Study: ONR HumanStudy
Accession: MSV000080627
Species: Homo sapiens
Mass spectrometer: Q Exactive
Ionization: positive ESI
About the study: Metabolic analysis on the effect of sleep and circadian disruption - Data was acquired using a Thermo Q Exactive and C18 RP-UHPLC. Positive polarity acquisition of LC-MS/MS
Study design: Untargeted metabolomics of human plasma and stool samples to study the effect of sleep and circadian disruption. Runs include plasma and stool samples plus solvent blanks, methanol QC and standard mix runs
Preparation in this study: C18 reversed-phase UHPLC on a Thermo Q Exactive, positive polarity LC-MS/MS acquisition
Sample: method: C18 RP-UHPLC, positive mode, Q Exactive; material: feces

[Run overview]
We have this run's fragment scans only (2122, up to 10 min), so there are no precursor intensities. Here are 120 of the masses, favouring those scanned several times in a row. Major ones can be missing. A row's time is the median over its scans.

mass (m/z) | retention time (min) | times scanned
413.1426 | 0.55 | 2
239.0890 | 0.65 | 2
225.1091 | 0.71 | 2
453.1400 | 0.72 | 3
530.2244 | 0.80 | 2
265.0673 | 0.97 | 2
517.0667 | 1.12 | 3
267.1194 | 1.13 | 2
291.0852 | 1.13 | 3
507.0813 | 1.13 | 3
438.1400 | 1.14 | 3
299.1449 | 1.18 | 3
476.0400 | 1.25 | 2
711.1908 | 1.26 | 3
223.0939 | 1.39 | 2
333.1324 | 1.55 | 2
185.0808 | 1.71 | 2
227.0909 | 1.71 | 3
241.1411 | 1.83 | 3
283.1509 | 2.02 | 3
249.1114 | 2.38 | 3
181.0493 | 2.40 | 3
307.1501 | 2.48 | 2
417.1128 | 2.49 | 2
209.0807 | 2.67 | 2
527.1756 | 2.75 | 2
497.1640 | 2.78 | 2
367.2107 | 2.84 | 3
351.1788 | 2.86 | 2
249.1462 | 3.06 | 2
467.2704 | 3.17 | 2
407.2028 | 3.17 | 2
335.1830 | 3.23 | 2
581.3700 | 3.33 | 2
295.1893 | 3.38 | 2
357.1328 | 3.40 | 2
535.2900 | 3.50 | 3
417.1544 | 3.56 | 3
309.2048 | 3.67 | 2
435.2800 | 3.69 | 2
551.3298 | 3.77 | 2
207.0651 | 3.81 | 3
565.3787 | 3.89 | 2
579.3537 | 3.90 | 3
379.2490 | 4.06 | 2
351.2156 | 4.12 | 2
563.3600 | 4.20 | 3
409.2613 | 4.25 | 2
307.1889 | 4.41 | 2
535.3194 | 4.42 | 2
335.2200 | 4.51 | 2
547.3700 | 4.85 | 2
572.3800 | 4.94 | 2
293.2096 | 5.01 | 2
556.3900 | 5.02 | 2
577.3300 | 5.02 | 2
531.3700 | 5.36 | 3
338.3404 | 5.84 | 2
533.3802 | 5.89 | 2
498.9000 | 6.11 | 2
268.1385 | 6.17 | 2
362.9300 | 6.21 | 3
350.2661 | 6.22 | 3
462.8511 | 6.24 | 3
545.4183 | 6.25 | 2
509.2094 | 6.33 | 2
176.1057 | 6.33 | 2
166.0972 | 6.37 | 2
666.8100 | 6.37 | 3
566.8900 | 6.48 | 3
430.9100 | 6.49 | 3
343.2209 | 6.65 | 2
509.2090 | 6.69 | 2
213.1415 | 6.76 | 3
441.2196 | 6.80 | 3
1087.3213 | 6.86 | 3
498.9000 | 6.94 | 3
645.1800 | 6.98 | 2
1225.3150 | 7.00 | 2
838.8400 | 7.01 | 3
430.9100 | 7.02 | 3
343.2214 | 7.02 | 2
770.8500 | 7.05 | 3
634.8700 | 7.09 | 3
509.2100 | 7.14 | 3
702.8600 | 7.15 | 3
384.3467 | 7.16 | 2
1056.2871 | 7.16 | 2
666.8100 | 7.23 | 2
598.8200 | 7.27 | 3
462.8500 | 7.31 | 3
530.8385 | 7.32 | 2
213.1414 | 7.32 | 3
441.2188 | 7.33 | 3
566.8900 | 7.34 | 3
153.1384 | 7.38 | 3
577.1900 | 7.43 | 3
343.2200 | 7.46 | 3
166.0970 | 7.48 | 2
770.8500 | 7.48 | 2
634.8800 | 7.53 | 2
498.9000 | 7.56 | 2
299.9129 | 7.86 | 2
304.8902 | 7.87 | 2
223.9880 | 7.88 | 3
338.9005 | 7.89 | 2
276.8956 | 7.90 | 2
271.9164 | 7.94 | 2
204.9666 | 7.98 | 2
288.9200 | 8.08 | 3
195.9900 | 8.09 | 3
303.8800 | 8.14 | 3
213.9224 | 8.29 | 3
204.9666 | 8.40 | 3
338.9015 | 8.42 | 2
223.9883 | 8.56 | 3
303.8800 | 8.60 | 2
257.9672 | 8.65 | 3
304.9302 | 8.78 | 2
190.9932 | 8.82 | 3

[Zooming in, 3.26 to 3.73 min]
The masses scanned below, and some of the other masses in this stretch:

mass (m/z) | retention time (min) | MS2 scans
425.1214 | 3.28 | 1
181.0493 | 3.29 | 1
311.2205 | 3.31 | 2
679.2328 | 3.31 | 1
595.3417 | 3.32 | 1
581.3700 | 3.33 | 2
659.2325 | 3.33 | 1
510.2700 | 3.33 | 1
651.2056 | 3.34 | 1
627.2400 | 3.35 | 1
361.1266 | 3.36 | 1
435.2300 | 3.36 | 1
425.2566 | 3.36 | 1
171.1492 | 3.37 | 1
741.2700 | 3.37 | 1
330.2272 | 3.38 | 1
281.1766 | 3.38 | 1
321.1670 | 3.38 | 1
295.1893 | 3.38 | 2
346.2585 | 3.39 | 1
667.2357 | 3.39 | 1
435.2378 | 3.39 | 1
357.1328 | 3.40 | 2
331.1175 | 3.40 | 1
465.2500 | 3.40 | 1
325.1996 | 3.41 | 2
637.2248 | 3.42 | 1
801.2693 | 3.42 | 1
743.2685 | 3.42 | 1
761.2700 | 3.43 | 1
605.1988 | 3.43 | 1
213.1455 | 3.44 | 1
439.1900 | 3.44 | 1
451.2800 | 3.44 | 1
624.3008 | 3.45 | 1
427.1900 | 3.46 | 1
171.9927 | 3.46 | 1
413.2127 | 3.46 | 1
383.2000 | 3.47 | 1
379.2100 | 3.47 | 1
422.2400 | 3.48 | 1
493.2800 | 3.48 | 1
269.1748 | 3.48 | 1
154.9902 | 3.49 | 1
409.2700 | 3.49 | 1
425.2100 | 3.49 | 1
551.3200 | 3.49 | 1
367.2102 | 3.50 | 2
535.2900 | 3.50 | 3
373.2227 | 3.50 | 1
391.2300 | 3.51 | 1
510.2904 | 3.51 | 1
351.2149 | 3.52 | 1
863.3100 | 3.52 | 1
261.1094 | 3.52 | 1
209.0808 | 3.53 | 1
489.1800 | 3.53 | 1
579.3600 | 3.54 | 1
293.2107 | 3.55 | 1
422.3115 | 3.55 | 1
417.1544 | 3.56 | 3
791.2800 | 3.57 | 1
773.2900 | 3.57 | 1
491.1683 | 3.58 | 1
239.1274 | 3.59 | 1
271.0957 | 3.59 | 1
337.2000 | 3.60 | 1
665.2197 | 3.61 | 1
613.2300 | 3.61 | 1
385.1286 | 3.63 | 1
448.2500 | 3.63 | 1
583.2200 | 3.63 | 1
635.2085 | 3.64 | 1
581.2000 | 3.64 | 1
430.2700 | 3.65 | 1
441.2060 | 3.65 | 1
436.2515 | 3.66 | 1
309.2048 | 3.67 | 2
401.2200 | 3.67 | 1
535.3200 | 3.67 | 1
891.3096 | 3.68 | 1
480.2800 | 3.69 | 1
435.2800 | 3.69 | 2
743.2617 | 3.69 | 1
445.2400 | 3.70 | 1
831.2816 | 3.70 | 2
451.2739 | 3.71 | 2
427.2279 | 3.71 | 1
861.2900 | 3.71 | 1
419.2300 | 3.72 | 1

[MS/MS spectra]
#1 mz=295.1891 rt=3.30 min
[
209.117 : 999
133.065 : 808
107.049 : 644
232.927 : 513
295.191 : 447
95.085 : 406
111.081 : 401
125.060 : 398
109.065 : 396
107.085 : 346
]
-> Likely formula C17H26O4 ([M+H]+, ion C17H27O4+). Estimated probability 0.86.
Annotated peaks:
  95.085: C7H11+
  107.049: C7H7O+ (loss of C10H20O3)
  107.085: C8H11+ (loss of C9H16O4)
  109.065: C7H9O+ (loss of C10H18O3)
  111.081: C7H11O+ (loss of C10H16O3)
  125.060: C7H9O2+ (loss of C10H18O2)
  133.065: C9H9O+ (loss of C8H18O3)
  209.117: C12H17O3+ (loss of C5H10O)
  295.191: precursor

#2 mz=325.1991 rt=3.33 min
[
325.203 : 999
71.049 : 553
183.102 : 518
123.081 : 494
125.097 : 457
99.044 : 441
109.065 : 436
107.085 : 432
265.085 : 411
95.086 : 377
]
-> The ion is C18H29O5+.

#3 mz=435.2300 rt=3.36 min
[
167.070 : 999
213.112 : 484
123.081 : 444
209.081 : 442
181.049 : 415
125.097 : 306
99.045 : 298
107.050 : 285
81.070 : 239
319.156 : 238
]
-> Fragments with one fitting formula: 125.097 C8H13O+, 107.050 C7H7O+, 99.045 C5H7O2+, 81.070 C6H9+.

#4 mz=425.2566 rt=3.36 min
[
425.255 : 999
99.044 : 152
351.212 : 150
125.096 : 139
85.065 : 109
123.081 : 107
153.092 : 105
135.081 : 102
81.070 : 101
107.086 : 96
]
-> Fragments with one fitting formula: 135.081 C9H11O+, 123.081 C8H11O+, 107.086 C8H11+, 81.070 C6H9+.

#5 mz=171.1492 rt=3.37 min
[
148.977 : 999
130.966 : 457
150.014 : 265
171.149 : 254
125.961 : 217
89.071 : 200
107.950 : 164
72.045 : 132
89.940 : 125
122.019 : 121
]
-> Ion formula probably C9H19N2O+. Much of the strong signal is not assigned to this ion.

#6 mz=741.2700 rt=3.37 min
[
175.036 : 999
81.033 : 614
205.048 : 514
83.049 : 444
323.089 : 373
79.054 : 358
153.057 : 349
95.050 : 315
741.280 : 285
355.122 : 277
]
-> Fragments with one fitting formula: 95.050 C6H7O+, 79.054 C6H7+. Formula candidates: C33H45N2O17+, score 0.16.

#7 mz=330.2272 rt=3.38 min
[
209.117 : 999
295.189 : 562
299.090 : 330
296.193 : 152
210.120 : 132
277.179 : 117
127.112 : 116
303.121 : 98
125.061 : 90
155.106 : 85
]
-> Likely formula C17H28O5 ([M+NH4]+, ion C17H32NO5+). Much of the strong signal is not assigned to this ion.

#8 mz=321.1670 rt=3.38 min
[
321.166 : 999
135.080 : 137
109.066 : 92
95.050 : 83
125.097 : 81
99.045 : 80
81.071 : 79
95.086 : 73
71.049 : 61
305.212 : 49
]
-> Likely formula C16H26O5 ([M+Na]+, ion C16H26NaO5+). Estimated probability 0.75.
Annotated peaks:
  71.049: C4H7O+
  81.071: C6H9+
  95.050: C6H7O+
  95.086: C7H11+
  99.045: C5H7O2+
  109.066: C7H9O+
  125.097: C8H13O+ (loss of C8H13NaO4)
  135.080: C9H11O+ (loss of C7H15NaO4)
  321.166: precursor

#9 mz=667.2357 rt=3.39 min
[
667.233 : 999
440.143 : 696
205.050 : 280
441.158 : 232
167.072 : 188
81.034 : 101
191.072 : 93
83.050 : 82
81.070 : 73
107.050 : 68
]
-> Likely formula C33H40O13 ([M+Na]+, ion C33H40NaO13+). Estimated probability 0.75. Class: Furanoid lignans.
Chance of each structure for C33H40O13 [M+Na]+:
  COc1cc(C2OCC3C(c4cc(OC)c(OC(CO)C(O)c5ccc(OC)c(O)c5OC)c(OC)c4)OCC23)cc(OC)c1O (38%)
  COc1cc(C(O)C(CO)Oc2c(OC)cc(C3OCC4C(c5cc(OC)c(O)c(OC)c5)OCC34)cc2OC)cc(OC)c1O (20%)
  something else (42%)
Annotated peaks:
  81.034: C5H5O+
  81.070: C6H9+
  83.050: C5H7O+
  107.050: C7H7O+
  205.050: C11H9O4+
  667.233: precursor

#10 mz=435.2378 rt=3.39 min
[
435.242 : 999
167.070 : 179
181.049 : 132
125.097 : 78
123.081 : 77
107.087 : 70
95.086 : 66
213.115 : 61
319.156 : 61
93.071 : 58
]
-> Fragments with one fitting formula: 125.097 C8H13O+, 123.081 C8H11O+, 107.087 C8H11+, 95.086 C7H11+, 93.071 C7H9+.

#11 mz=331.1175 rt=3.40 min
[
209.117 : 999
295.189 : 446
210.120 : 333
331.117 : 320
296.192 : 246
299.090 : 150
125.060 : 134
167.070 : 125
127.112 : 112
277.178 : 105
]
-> Ion formula probably C18H19O6+. This scan alone may not settle the call.

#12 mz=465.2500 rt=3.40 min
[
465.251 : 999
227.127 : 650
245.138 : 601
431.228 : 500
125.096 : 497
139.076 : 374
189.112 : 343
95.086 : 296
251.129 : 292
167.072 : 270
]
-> Fragments with one fitting formula: 95.086 C7H11+.

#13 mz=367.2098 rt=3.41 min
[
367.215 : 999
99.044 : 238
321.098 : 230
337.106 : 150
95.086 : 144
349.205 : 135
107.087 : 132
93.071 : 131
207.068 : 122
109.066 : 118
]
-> Fragments with one fitting formula: 109.066 C7H9O+, 107.087 C8H11+, 95.086 C7H11+, 93.071 C7H9+.

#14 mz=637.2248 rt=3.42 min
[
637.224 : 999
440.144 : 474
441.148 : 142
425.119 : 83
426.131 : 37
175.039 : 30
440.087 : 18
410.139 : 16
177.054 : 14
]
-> [M+Na]+ of C32H38O12; a weak lead is COc1ccc(C(O)C(CO)Oc2c(OC)cc(C3OCC4C(c5cc(OC)c(O)c(OC)c5)OCC34)cc2OC)cc1O or something close to it. Estimated probability 0.52.
Annotated peaks:
  175.039: C10H7O3+
  425.119: C21H22NaO8+
  637.224: precursor

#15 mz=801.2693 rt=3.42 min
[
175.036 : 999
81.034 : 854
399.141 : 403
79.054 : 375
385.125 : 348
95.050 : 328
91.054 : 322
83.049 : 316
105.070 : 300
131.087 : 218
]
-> Tentatively COc1cc(C(O)C(CO)Oc2ccc(C(O)C(CO)Oc3c(OC)cc(C4Oc5c(OC)cc(C=CC=O)cc5C4CO)cc3OC)cc2OC)ccc1O (C41H46O15, [M+Na]+). This scan alone may not settle the call. Estimated probability 0.51.
Chance of each structure for C41H46O15 [M+Na]+:
  COc1cc(C(O)C(CO)Oc2ccc(C(O)C(CO)Oc3c(OC)cc(C4Oc5c(OC)cc(C=CC=O)cc5C4CO)cc3OC)cc2OC)ccc1O (51%)
  something else (49%)
Annotated peaks:
  79.054: C6H7+
  81.034: C5H5O+
  83.049: C5H7O+
  91.054: C7H7+
  95.050: C6H7O+
  105.070: C8H9+
  175.036: C8H8NaO3+

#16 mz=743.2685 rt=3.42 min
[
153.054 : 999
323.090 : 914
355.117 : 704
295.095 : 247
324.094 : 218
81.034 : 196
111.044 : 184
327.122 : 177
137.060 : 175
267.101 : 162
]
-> Ion formula probably C41H43O13+. This ion alone may not settle the call. Estimated probability 0.67.
Annotated peaks:
  81.034: C5H5O+
  111.044: C6H7O2+
  137.060: C8H9O2+
  153.054: C8H9O3+
  267.101: C17H15O3+
  295.095: C18H15O4+
  323.090: C19H15O5+
  327.122: C19H19O5+
  355.117: C20H19O6+

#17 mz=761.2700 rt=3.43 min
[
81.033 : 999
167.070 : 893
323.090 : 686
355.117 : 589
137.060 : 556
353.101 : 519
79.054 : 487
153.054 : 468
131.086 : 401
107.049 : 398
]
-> Fragments with one fitting formula: 131.086 C10H11+, 79.054 C6H7+.

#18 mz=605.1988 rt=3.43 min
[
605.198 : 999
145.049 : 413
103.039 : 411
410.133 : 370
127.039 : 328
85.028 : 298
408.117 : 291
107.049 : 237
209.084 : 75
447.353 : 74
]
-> Fragments with one fitting formula: 103.039 C4H7O3+, 85.028 C4H5O2+.

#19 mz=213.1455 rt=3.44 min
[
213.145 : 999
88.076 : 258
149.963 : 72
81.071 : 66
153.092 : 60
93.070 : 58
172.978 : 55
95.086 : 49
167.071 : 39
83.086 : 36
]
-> The ion is C10H22NaO3+. This ion alone may not settle the call.

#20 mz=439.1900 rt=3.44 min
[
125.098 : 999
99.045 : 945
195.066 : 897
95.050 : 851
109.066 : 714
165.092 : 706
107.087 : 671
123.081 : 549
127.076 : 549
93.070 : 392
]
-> Ion formula probably C20H32NaO9+. This ion alone may not settle the call. Estimated probability 0.67.
Annotated peaks:
  93.070: C7H9+
  95.050: C6H7O+
  99.045: C5H7O2+
  107.087: C8H11+
  109.066: C7H9O+
  123.081: C8H11O+
  127.076: C7H11O2+
  165.092: C10H13O2+
  195.066: C10H11O4+

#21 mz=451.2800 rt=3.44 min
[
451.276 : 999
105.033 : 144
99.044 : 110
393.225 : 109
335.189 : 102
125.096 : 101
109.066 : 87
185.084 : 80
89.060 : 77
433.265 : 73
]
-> Ion formula probably C24H39N2O6+. Estimated probability 0.59.
Annotated peaks:
  99.044: C5H7O2+
  105.033: C7H5O+
  109.066: C7H9O+
  125.096: C8H13O+
  393.225: C22H33O6+ (loss of C2H6N2)
  451.276: precursor

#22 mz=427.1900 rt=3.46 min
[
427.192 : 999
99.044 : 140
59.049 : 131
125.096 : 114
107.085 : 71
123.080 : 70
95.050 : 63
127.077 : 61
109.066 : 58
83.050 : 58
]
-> Ion formula probably C19H32NaO9+.
Annotated peaks:
  59.049: C3H7O+
  83.050: C5H7O+
  95.050: C6H7O+
  99.044: C5H7O2+
  107.085: C8H11+
  109.066: C7H9O+
  123.080: C8H11O+
  125.096: C8H13O+
  427.192: precursor

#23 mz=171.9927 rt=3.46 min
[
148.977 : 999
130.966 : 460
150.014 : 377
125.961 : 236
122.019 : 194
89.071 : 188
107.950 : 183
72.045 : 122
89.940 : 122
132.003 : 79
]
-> Reads as inorganic or metal-containing ion. Estimated probability 0.80.

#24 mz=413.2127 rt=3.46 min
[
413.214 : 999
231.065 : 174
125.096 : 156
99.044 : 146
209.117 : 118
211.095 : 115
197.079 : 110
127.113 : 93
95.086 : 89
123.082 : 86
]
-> Likely formula C19H34O8 ([M+Na]+, ion C19H34NaO8+). This scan alone may not settle the call. Estimated probability 0.76.
Annotated peaks:
  95.086: C7H11+
  99.044: C5H7O2+
  125.096: C8H13O+
  127.113: C8H15O+
  197.079: C8H14NaO4+
  209.117: C12H17O3+
  413.214: precursor

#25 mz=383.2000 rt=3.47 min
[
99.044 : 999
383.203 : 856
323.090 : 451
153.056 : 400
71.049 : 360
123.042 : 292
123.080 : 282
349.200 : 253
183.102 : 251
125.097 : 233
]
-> Unassigned.

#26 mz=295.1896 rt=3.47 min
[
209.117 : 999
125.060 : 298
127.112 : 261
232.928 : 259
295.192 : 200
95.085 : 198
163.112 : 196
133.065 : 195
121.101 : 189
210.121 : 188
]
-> Elutes with scan 7, and the two masses fit one molecule, C17H28O5, as [M+NH4]+ there and [M+H-H2O]+ here. That would make the ion C17H27O4+.
Annotated peaks:
  95.085: C7H11+
  121.101: C9H13+ (loss of C8H14O4)
  125.060: C7H9O2+ (loss of C10H18O2)
  127.112: C8H15O+ (loss of C9H12O3)
  133.065: C9H9O+ (loss of C8H18O3)
  163.112: C11H15O+ (loss of C6H12O3)
  209.117: C12H17O3+ (loss of C5H10O)
  295.192: precursor

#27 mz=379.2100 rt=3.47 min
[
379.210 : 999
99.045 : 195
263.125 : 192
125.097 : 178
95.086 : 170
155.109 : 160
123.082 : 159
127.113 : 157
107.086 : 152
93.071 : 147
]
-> Fragments with one fitting formula: 127.113 C8H15O+, 107.086 C8H11+, 99.045 C5H7O2+, 95.086 C7H11+, 93.071 C7H9+.

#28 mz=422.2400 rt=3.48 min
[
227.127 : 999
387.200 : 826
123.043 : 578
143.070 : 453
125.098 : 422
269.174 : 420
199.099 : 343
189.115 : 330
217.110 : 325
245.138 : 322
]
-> Ion formula probably C19H36NO9+. Estimated probability 0.53.
Annotated peaks:
  123.043: C7H7O2+
  143.070: C7H11O3+
  227.127: C12H19O4+ (loss of C7H17NO5)
  245.138: C12H21O5+ (loss of C7H15NO4)
  269.174: C15H25O4+ (loss of C4H11NO5)
  387.200: C19H31O8+ (loss of H2O + NH3)

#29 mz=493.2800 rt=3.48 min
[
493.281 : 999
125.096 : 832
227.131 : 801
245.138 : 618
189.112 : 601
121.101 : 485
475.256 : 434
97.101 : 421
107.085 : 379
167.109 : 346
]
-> Fragments with one fitting formula: 121.101 C9H13+, 107.085 C8H11+, 97.101 C7H13+.

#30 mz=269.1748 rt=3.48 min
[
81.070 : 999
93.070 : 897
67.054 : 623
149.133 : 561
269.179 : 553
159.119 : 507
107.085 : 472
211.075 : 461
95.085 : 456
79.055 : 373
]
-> Formula candidates: C15H25O4+, score 0.87. If right, neutral C15H24O4, [M+H]+. Assuming C15H25O4+: assigned product ions: 149.133 C11H17+, 107.085 C8H11+, 95.085 C7H11+, 93.070 C7H9+, 81.070 C6H9+, 79.055 C6H7+, 67.054 C5H7+.

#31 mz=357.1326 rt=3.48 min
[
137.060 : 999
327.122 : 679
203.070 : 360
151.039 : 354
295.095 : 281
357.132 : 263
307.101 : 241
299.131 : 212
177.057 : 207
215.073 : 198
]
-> Likely formula C20H20O6 ([M+H]+, ion C20H21O6+). Estimated probability 0.79.
Chance of each structure for C20H20O6 [M+H]+:
  Balanophonin, COc1cc(C2Oc3c(OC)cc(C=CC=O)cc3C2CO)ccc1O (15%)
  something else (85%)
Annotated peaks:
  137.060: C8H9O2+
  151.039: C8H7O3+
  203.070: C12H11O3+ (loss of C8H10O3)
  295.095: C18H15O4+ (loss of C2H6O2)
  327.122: C19H19O5+ (loss of CH2O)
  357.132: precursor

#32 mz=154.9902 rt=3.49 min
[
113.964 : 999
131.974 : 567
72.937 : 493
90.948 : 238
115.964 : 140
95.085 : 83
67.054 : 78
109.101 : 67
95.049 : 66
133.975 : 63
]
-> Reads as inorganic or metal-containing ion. Estimated probability 0.80.

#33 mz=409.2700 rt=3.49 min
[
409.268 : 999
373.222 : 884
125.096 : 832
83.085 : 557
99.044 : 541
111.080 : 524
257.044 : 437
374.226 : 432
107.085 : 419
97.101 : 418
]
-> Ion formula probably C22H37N2O5+. This ion alone may not settle the call. Estimated probability 0.54.
Annotated peaks:
  83.085: C6H11+
  97.101: C7H13+
  99.044: C5H7O2+
  107.085: C8H11+
  111.080: C7H11O+
  125.096: C8H13O+
  409.268: precursor

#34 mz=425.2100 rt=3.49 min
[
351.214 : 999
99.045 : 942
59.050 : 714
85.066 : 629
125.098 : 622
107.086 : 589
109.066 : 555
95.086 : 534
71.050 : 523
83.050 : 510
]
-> Fragments with one fitting formula: 109.066 C7H9O+, 107.086 C8H11+, 99.045 C5H7O2+, 95.086 C7H11+, 85.066 C5H9O+, 83.050 C5H7O+, 71.050 C4H7O+, 59.050 C3H7O+.

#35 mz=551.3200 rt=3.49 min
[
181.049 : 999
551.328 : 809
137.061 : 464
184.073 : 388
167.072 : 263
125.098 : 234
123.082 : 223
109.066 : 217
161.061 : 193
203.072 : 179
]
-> Fragments with one fitting formula: 123.082 C8H11O+, 109.066 C7H9O+.

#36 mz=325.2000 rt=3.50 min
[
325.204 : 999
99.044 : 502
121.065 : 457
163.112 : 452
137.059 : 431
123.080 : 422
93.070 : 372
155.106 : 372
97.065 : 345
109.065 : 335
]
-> Likely formula C18H28O5 ([M+H]+, ion C18H29O5+). Estimated probability 0.86.
Annotated peaks:
  93.070: C7H9+
  97.065: C6H9O+
  99.044: C5H7O2+
  109.065: C7H9O+
  121.065: C8H9O+
  123.080: C8H11O+
  137.059: C8H9O2+ (loss of C10H20O3)
  155.106: C9H15O2+ (loss of C9H14O3)
  163.112: C11H15O+ (loss of C7H14O4)
  325.204: precursor

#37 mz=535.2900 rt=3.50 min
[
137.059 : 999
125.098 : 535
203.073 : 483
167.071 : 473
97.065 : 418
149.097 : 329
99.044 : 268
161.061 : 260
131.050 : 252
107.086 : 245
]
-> Fragments with one fitting formula: 149.097 C10H13O+, 107.086 C8H11+, 97.065 C6H9O+.

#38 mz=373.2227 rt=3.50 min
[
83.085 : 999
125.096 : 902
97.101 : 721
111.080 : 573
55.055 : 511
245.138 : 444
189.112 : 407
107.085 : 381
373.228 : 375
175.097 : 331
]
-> Ion formula probably C19H33O7+. Estimated probability 0.88.
Annotated peaks:
  55.055: C4H7+
  83.085: C6H11+
  97.101: C7H13+
  107.085: C8H11+
  111.080: C7H11O+
  125.096: C8H13O+
  175.097: C8H15O4+ (loss of C11H18O3)
  189.112: C9H17O4+ (loss of C10H16O3)
  245.138: C12H21O5+ (loss of C7H12O2)

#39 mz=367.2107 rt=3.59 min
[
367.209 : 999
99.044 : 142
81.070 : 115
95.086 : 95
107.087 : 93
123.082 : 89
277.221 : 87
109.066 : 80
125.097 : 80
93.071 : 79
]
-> Ion formula probably C20H31O6+. Estimated probability 0.67.
Annotated peaks:
  81.070: C6H9+
  93.071: C7H9+
  95.086: C7H11+
  99.044: C5H7O2+
  107.087: C8H11+
  109.066: C7H9O+
  367.209: precursor

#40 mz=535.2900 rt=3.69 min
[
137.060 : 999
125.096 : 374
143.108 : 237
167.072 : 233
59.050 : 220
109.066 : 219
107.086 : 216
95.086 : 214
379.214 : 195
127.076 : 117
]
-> Ion formula probably C27H44NaO9+. This scan alone may not settle the call. Estimated probability 0.71.
Annotated peaks:
  59.050: C3H7O+
  95.086: C7H11+
  107.086: C8H11+
  109.066: C7H9O+
  125.096: C8H13O+
  127.076: C7H11O2+
  137.060: C8H9O2+
  379.214: C21H31O6+ (loss of C6H13NaO3)

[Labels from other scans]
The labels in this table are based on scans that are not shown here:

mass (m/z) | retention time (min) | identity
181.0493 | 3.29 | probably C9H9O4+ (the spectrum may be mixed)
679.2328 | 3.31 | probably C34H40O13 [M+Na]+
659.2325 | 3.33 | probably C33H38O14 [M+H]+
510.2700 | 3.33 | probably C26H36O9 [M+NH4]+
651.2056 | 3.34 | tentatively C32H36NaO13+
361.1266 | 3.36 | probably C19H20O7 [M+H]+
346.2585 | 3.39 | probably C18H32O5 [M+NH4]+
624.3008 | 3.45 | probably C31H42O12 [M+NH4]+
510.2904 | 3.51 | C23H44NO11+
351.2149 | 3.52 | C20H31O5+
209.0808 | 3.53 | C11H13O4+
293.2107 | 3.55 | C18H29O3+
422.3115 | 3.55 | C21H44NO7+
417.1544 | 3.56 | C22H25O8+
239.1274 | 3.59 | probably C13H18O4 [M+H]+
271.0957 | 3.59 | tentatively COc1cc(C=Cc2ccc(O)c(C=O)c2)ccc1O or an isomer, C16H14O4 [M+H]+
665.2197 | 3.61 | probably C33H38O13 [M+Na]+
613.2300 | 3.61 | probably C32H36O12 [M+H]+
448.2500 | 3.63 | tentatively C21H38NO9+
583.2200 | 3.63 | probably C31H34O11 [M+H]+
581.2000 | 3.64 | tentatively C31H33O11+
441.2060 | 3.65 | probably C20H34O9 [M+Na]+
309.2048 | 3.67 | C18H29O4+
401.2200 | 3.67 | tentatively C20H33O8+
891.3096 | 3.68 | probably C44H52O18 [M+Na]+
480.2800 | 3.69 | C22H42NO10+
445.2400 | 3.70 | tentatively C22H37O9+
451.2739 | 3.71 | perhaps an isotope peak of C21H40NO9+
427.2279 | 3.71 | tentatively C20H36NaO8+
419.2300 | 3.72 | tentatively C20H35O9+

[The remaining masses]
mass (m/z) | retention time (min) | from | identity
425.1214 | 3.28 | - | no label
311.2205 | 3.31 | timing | probably [M+H-H2O]+ of the molecule that gives 346.2585 (C18H32O5)
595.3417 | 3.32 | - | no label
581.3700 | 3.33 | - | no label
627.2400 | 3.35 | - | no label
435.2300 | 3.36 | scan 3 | no label
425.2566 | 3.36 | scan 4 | no label
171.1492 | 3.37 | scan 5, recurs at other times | tentatively C9H19N2O+ (the spectrum may be mixed) (perhaps background, or a peak's tail)
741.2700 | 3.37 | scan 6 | no label
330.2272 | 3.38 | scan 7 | probably C17H28O5 [M+NH4]+ (the spectrum may be mixed)
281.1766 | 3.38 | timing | probably [M+H-H2O]+ of the molecule that gives 321.1670 (C16H26O5)
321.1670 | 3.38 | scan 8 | probably C16H26O5 [M+Na]+
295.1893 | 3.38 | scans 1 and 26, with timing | probably [M+H-H2O]+ of the molecule that gives 330.2272 (C17H28O5)
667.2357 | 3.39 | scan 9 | probably C33H40O13 [M+Na]+
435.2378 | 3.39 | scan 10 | no label
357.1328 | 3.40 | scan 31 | probably C20H20O6 [M+H]+
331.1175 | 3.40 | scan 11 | tentatively C18H19O6+
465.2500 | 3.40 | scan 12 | no label
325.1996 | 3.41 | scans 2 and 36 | probably C18H28O5 [M+H]+
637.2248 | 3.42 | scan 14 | tentatively COc1ccc(C(O)C(CO)Oc2c(OC)cc(C3OCC4C(c5cc(OC)c(O)c(OC)c5)OCC34)cc2OC)cc1O or an isomer, C32H38O12 [M+Na]+
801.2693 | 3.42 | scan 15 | tentatively COc1cc(C(O)C(CO)Oc2ccc(C(O)C(CO)Oc3c(OC)cc(C4Oc5c(OC)cc(C=CC=O)cc5C4CO)cc3OC)cc2OC)ccc1O, C41H46O15 [M+Na]+
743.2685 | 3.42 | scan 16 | tentatively C41H43O13+
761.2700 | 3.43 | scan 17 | no label
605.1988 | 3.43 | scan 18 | no label
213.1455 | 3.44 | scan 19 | probably C10H22NaO3+
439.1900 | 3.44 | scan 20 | tentatively C20H32NaO9+
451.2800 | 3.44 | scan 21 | tentatively C24H39N2O6+
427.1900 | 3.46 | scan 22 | tentatively C19H32NaO9+
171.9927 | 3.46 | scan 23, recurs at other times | probably an inorganic or metal-containing ion (perhaps background, or a peak's tail)
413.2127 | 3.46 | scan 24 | probably C19H34O8 [M+Na]+
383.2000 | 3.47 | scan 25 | no label
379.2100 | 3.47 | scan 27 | no label
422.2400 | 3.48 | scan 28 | tentatively C19H36NO9+
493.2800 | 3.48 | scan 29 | no label
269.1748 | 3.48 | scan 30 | no label
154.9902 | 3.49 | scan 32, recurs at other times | probably an inorganic or metal-containing ion (perhaps background, or a peak's tail)
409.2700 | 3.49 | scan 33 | tentatively C22H37N2O5+
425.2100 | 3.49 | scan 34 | no label
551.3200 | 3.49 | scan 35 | no label
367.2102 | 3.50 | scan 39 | tentatively C20H31O6+
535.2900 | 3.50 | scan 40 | tentatively C27H44NaO9+
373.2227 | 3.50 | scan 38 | tentatively C19H33O7+
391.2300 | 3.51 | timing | probably [M+H]+ of the molecule that gives 413.2127 (C19H34O8)
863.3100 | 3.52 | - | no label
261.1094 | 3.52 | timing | probably [M+Na]+ of the molecule that gives 239.1274 (C13H18O4)
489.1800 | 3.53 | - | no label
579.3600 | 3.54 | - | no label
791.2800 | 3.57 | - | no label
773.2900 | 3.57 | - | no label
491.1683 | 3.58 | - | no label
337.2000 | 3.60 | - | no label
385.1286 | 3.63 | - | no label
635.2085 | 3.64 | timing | probably [M+Na]+ of the molecule that gives 613.2300 (C32H36O12)
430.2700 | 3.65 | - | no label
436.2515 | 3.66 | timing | probably [M+NH4]+ of the molecule that gives 441.2060 (C20H34O9)
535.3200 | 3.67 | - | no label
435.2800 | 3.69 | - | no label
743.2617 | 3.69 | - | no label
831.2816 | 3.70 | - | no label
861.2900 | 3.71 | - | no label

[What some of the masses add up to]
- At 3.38 min, 2 masses probably come from one molecule, C17H28O5: 330.2272 [M+NH4]+ and 295.1893 [M+H-H2O]+.
- At 3.38 min, 2 masses probably come from one molecule, C16H26O5: 321.1670 [M+Na]+ and 281.1766 [M+H-H2O]+.
- At 3.39 min, 2 masses probably come from one molecule, C18H32O5: 346.2585 [M+NH4]+ and 311.2205 [M+H-H2O]+.
- At 3.46 min, 2 masses probably come from one molecule, C19H34O8: 413.2127 [M+Na]+ and 391.2300 [M+H]+.
- At 3.59 min, 2 masses probably come from one molecule, C13H18O4: 239.1274 [M+H]+ and 261.1094 [M+Na]+.
- At 3.61 min, 2 masses probably come from one molecule, C32H36O12: 613.2300 [M+H]+ and 635.2085 [M+Na]+.
- At 3.65 min, 2 masses probably come from one molecule, C20H34O9: 441.2060 [M+Na]+ and 436.2515 [M+NH4]+.